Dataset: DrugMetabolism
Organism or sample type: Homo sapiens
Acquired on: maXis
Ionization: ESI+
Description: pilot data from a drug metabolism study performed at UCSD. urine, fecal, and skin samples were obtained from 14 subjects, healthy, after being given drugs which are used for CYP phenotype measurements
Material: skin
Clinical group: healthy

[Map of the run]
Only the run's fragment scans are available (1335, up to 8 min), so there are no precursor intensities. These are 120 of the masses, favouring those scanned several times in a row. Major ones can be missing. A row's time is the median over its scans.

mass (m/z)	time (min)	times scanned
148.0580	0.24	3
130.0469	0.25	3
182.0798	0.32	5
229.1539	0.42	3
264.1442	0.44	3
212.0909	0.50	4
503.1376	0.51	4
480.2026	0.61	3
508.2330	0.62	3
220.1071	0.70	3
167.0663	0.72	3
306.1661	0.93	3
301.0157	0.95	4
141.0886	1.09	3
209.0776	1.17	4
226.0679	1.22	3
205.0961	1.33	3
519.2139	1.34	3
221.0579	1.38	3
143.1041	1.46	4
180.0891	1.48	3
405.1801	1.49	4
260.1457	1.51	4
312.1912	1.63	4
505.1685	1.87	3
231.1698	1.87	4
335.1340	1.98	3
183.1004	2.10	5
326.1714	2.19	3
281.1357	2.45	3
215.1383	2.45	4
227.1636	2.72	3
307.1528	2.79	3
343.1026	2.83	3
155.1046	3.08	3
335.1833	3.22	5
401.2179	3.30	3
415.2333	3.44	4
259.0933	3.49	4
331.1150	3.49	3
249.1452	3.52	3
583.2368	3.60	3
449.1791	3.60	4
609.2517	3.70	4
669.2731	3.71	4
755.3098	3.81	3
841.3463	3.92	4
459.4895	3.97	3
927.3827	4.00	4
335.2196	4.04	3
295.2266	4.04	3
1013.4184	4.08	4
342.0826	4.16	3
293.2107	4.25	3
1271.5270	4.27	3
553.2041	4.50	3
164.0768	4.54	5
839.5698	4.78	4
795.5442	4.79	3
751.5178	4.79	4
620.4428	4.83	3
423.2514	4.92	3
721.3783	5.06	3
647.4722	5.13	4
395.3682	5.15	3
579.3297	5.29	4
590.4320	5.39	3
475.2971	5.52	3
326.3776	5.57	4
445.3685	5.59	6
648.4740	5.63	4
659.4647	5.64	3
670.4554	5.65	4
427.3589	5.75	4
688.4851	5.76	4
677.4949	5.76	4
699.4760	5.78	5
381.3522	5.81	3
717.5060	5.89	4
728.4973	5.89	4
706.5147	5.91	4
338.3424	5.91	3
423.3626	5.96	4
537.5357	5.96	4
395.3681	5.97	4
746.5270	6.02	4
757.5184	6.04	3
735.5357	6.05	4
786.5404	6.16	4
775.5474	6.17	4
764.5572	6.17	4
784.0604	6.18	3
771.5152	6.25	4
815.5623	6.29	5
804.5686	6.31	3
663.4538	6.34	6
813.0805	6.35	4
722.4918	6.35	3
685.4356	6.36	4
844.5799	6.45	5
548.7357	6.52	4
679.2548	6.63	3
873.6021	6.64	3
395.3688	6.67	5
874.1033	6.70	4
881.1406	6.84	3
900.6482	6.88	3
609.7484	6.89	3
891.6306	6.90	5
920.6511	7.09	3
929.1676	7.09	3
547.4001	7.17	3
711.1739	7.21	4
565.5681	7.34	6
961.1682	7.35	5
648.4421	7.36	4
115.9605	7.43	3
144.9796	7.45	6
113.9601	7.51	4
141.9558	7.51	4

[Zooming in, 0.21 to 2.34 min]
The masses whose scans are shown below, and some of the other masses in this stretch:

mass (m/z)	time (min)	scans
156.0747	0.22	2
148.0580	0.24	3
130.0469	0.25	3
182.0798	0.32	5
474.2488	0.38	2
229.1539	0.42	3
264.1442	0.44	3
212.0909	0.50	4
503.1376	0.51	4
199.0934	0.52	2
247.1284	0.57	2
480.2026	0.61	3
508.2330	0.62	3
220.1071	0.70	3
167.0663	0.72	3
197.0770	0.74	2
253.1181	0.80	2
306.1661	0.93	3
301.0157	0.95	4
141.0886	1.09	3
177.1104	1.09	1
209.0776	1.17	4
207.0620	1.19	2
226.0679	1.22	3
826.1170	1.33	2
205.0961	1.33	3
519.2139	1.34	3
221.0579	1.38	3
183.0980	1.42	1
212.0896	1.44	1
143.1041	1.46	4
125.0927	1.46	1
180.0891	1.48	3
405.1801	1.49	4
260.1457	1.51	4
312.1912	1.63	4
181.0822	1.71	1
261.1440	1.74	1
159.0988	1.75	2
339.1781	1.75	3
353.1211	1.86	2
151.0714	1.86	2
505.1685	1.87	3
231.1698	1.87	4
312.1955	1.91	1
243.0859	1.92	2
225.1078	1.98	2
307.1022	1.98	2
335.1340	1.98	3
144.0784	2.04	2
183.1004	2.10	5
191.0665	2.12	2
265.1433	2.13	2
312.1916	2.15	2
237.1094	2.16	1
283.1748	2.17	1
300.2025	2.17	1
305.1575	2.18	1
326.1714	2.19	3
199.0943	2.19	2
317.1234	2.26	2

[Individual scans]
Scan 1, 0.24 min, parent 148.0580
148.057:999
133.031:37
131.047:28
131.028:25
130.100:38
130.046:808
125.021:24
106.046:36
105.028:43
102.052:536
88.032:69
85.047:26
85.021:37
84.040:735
The ion is C3H11NNaO4+. Another ion of the same compound would help confirm this.
Peaks: 84.040 C2H7NNaO+; 130.046 C3H9NNaO3+; 148.057 C3H11NNaO4+ (precursor)

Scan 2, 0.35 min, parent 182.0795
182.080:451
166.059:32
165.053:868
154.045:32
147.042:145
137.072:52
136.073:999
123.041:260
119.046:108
Putatively Tyrosine (C9H11NO3, [M+H]+): NC(Cc1ccc(O)cc1)C(=O)O.
Peaks: 147.042 C9H7O2+; 165.053 C9H9O3+; 182.080 C9H12NO3+ (precursor)

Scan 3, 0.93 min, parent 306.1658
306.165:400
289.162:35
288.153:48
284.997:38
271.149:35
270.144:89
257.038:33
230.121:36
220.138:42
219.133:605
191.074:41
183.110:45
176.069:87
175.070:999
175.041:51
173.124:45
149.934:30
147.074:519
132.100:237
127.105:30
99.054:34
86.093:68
Ion C12H24N3O6+, likely [M+H]+ of C12H23N3O6; structure open.
Peaks: 147.074 C5H11N2O3+; 175.070 C6H11N2O4+; 176.069 C10H10NO2+; 183.110 C9H15N2O2+; 219.133 C9H19N2O4+; 270.144 C12H20N3O4+; 288.153 C12H22N3O5+; 306.165 C12H24N3O6+ (precursor)

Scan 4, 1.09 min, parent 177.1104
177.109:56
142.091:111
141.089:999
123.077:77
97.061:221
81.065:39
Ion C8H17O4+, likely [M+H]+ of C8H16O4; structure open. This scan alone may not settle the call.
Peaks: 141.089 C8H13O2+

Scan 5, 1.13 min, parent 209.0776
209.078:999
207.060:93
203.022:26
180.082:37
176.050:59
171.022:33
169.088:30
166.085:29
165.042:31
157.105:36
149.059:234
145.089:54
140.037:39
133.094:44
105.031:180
Tentative composition C9H14NaO4+. This scan alone may not settle the call.

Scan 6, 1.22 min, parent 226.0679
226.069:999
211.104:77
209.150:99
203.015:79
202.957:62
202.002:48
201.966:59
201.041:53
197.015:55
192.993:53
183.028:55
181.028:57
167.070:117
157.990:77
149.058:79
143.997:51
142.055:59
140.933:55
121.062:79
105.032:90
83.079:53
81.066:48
The ion is C8H13NNaO5+. Another ion of the same compound would help confirm this.

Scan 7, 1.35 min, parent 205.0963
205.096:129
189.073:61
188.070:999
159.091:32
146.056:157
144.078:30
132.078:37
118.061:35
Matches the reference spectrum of Tryptophan. Formula C11H12N2O2, ion [M+H]+, structure NC(Cc1c[nH]c2ccccc12)C(=O)O. The isomer O=C(O)CNCc1c[nH]c2ccccc12 fits about as well.
Peaks: 159.091 C10H11N2+; 188.070 C11H10NO2+; 205.096 C11H13N2O2+ (precursor)

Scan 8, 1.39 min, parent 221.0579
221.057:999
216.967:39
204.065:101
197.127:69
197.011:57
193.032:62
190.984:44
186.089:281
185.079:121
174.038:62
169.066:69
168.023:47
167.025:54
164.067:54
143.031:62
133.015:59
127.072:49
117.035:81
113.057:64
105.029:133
The ion is C10H10ClN4+. This scan alone may not settle the call.

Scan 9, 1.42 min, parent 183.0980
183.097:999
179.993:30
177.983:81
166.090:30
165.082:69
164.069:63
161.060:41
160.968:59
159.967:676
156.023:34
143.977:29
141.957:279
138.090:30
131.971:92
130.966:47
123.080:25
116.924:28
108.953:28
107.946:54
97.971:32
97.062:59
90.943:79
Reads as inorganic or metal-containing ion.

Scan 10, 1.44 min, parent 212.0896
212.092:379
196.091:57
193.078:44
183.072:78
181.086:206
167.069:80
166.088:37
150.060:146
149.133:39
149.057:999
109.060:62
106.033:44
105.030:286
The ion is C10H14NO4+. This scan alone may not settle the call. Much of the strong signal is not assigned to this ion.

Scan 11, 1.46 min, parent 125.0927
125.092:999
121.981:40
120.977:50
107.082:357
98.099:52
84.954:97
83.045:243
Tentative composition C6H14NaO+.
Structure candidates for C6H14O [M+Na]+, most likely first: 0.14 Ethyl tert-butyl ether, CCOC(C)(C)C; 0.06 2-Hexanol, CCCCC(C)O; 0.05 2-Ethyl-1-butanol, CCC(CC)CO; 0.05 3-Methyl-2-pentanol, CCC(C)C(C)O; 0.05 Pinacolyl alcohol, CC(O)C(C)(C)C; 0.65 not listed
Peaks: 83.045 C3H8NaO+; 125.092 C6H14NaO+ (precursor)

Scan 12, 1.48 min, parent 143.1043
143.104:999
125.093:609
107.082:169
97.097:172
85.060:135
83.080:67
Tentative composition C6H16NaO2+. Another ion of the same compound would help confirm this.
Peaks: 125.093 C6H14NaO+; 143.104 C6H16NaO2+ (precursor)

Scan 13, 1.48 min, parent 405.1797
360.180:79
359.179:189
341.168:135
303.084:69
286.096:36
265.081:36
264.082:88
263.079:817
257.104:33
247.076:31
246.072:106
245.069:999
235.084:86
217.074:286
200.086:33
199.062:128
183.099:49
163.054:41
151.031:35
Tentative composition C24H25N2O4+. This scan alone may not settle the call.
Peaks: 163.054 C13H7+; 183.099 C10H15O3+; 217.074 C15H9N2+; 235.084 C15H11N2O+; 245.069 C16H9N2O+; 263.079 C16H11N2O2+

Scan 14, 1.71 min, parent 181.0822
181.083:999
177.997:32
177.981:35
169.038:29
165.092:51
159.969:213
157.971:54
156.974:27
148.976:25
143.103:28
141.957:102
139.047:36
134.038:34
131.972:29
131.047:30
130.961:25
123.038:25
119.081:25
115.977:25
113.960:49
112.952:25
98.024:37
Reads as inorganic or metal-containing ion. This scan alone may not settle the call.

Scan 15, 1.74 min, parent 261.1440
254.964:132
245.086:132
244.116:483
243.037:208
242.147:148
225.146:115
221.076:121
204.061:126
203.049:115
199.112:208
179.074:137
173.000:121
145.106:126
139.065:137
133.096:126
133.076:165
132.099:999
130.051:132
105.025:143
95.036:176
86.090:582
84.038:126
Mass differences fit NH3 to 244.116, C5H7NO3 to 132.099.

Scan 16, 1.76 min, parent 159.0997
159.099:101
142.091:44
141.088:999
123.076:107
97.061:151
Tentative composition C8H15O3+. This scan alone may not settle the call.

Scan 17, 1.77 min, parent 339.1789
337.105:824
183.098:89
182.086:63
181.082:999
Tentative composition C16H28NaO6+.
Peaks: 181.082 C8H14NaO3+; 183.098 C8H16NaO3+

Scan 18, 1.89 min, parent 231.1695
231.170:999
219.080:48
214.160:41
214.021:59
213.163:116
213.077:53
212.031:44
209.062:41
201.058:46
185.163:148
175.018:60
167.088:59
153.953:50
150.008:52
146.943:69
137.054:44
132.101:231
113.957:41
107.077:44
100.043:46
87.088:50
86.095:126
Ion C11H23N2O3+, likely [M+H]+ of C11H22N2O3; structure open.

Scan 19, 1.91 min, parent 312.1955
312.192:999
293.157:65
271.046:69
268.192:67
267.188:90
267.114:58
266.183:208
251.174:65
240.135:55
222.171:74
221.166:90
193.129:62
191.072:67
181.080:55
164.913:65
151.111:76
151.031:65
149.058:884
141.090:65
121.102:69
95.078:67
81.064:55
Tentative composition C20H26NO2+.
Peaks: 121.102 C9H13+; 141.090 C8H13O2+; 149.058 C9H9O2+; 151.111 C10H15O+; 312.192 C20H26NO2+ (precursor)

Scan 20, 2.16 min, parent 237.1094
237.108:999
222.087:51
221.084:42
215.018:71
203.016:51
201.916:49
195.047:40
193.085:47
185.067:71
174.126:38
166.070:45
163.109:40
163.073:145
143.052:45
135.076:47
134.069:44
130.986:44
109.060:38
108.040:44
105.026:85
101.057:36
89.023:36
Mass differences fit C2H2O3 to 163.109. By mass alone: 89.023 C3H5O3+.

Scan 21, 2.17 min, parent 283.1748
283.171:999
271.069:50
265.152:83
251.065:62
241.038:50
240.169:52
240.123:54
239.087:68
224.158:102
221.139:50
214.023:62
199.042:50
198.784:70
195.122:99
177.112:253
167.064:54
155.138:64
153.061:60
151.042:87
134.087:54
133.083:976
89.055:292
Tentative composition C12H27O7+.

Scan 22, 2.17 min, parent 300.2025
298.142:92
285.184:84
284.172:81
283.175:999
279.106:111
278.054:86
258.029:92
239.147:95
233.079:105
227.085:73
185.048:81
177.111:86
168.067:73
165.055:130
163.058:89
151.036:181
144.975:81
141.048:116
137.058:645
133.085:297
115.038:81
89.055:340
Tentative composition C12H30NO7+. Another ion of the same compound would help confirm this.
Peaks: 115.038 C5H7O3+; 133.085 C6H13O3+; 137.058 C8H9O2+; 163.058 C6H11O5+; 239.147 C10H23O6+; 283.175 C12H27O7+; 284.172 C11H26NO7+

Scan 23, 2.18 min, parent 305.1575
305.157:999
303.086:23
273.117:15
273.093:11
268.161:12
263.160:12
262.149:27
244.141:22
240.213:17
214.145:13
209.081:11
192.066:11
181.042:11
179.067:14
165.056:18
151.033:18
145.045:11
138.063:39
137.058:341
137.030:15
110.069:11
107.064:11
Tentatively Hexaethylene glycol, OCCOCCOCCOCCOCCOCCO (C12H26O7, [M+Na]+). Another ion of the same compound would help confirm this.

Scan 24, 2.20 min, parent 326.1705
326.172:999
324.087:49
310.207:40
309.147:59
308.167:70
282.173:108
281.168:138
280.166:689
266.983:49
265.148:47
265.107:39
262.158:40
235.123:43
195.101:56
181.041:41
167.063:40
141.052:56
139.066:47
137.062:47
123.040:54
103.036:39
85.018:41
Ion C15H24N3O5+, likely [M+H]+ of C15H23N3O5; structure open. This scan alone may not settle the call.
Structure candidates for C15H23N3O5 [M+H]+, most likely first: 0.14 O=C(O)CCCCCCCC(=O)NC(Cc1cnc[nH]1)C(=O)O (in silico); 0.86 not listed
Peaks: 123.040 C2H7N2O4+; 195.101 C11H15O3+; 265.107 C14H17O5+; 280.166 C14H22N3O3+; 326.172 C15H24N3O5+ (precursor)

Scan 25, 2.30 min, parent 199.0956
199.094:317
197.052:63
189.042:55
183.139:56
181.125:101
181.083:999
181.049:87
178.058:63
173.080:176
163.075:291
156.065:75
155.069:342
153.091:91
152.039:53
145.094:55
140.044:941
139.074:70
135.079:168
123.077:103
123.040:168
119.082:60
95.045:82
The ion is C10H15O4+. This scan alone may not settle the call.

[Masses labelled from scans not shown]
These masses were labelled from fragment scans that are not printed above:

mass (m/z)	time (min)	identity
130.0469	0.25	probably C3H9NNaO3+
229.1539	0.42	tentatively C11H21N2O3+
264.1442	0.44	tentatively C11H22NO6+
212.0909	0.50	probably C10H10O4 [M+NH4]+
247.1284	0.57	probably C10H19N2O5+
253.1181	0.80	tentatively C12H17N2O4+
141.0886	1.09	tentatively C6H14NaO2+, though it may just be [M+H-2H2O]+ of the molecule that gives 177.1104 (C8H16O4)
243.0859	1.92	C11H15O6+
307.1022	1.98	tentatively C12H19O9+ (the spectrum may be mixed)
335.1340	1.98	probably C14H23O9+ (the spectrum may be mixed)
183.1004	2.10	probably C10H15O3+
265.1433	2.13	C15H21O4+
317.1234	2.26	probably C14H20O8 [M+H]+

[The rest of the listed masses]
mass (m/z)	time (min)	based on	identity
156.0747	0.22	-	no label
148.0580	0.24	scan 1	probably C3H11NNaO4+
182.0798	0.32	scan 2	putatively Tyrosine, C9H11NO3 [M+H]+
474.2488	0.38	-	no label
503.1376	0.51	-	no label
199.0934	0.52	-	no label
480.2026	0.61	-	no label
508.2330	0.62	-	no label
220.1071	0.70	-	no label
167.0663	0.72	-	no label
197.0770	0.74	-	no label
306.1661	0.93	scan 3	probably C12H23N3O6 [M+H]+
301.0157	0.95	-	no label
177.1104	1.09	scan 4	probably C8H16O4 [M+H]+
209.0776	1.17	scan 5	tentatively C9H14NaO4+
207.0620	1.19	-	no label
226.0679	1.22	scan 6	probably C8H13NNaO5+
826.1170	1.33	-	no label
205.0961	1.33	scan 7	putatively Tryptophan or an isomer, C11H12N2O2 [M+H]+
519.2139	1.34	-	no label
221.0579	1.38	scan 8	probably C10H10ClN4+
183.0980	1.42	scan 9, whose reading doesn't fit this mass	no label
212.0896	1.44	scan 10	probably C10H14NO4+ (the spectrum may be mixed)
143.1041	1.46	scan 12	tentatively C6H16NaO2+
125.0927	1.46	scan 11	tentatively C6H14NaO+
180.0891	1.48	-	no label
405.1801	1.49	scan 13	tentatively C24H25N2O4+
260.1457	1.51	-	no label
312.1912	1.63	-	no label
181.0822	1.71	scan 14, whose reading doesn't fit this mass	no label
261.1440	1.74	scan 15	no label
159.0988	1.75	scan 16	tentatively C8H15O3+
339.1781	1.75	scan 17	tentatively C16H28NaO6+
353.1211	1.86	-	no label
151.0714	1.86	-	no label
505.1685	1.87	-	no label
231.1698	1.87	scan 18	probably C11H22N2O3 [M+H]+
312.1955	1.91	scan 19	tentatively C20H26NO2+
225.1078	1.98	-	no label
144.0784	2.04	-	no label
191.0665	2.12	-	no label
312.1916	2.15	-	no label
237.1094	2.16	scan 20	no label
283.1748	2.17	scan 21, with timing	probably [M+H]+ of the molecule that gives 305.1575 (tentatively Hexaethylene glycol), usually a lab contaminant
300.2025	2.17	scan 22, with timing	probably [M+NH4]+ of the molecule that gives 305.1575 (tentatively Hexaethylene glycol), usually a lab contaminant
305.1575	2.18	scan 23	tentatively Hexaethylene glycol, C12H26O7 [M+Na]+, usually a lab contaminant
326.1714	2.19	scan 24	probably C15H23N3O5 [M+H]+
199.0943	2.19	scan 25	probably C10H15O4+

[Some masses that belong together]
- At 2.18 min, 3 masses probably come from one molecule, tentatively Hexaethylene glycol (C12H26O7), usually a lab contaminant: 305.1575 [M+Na]+, 283.1748 [M+H]+ and 300.2025 [M+NH4]+.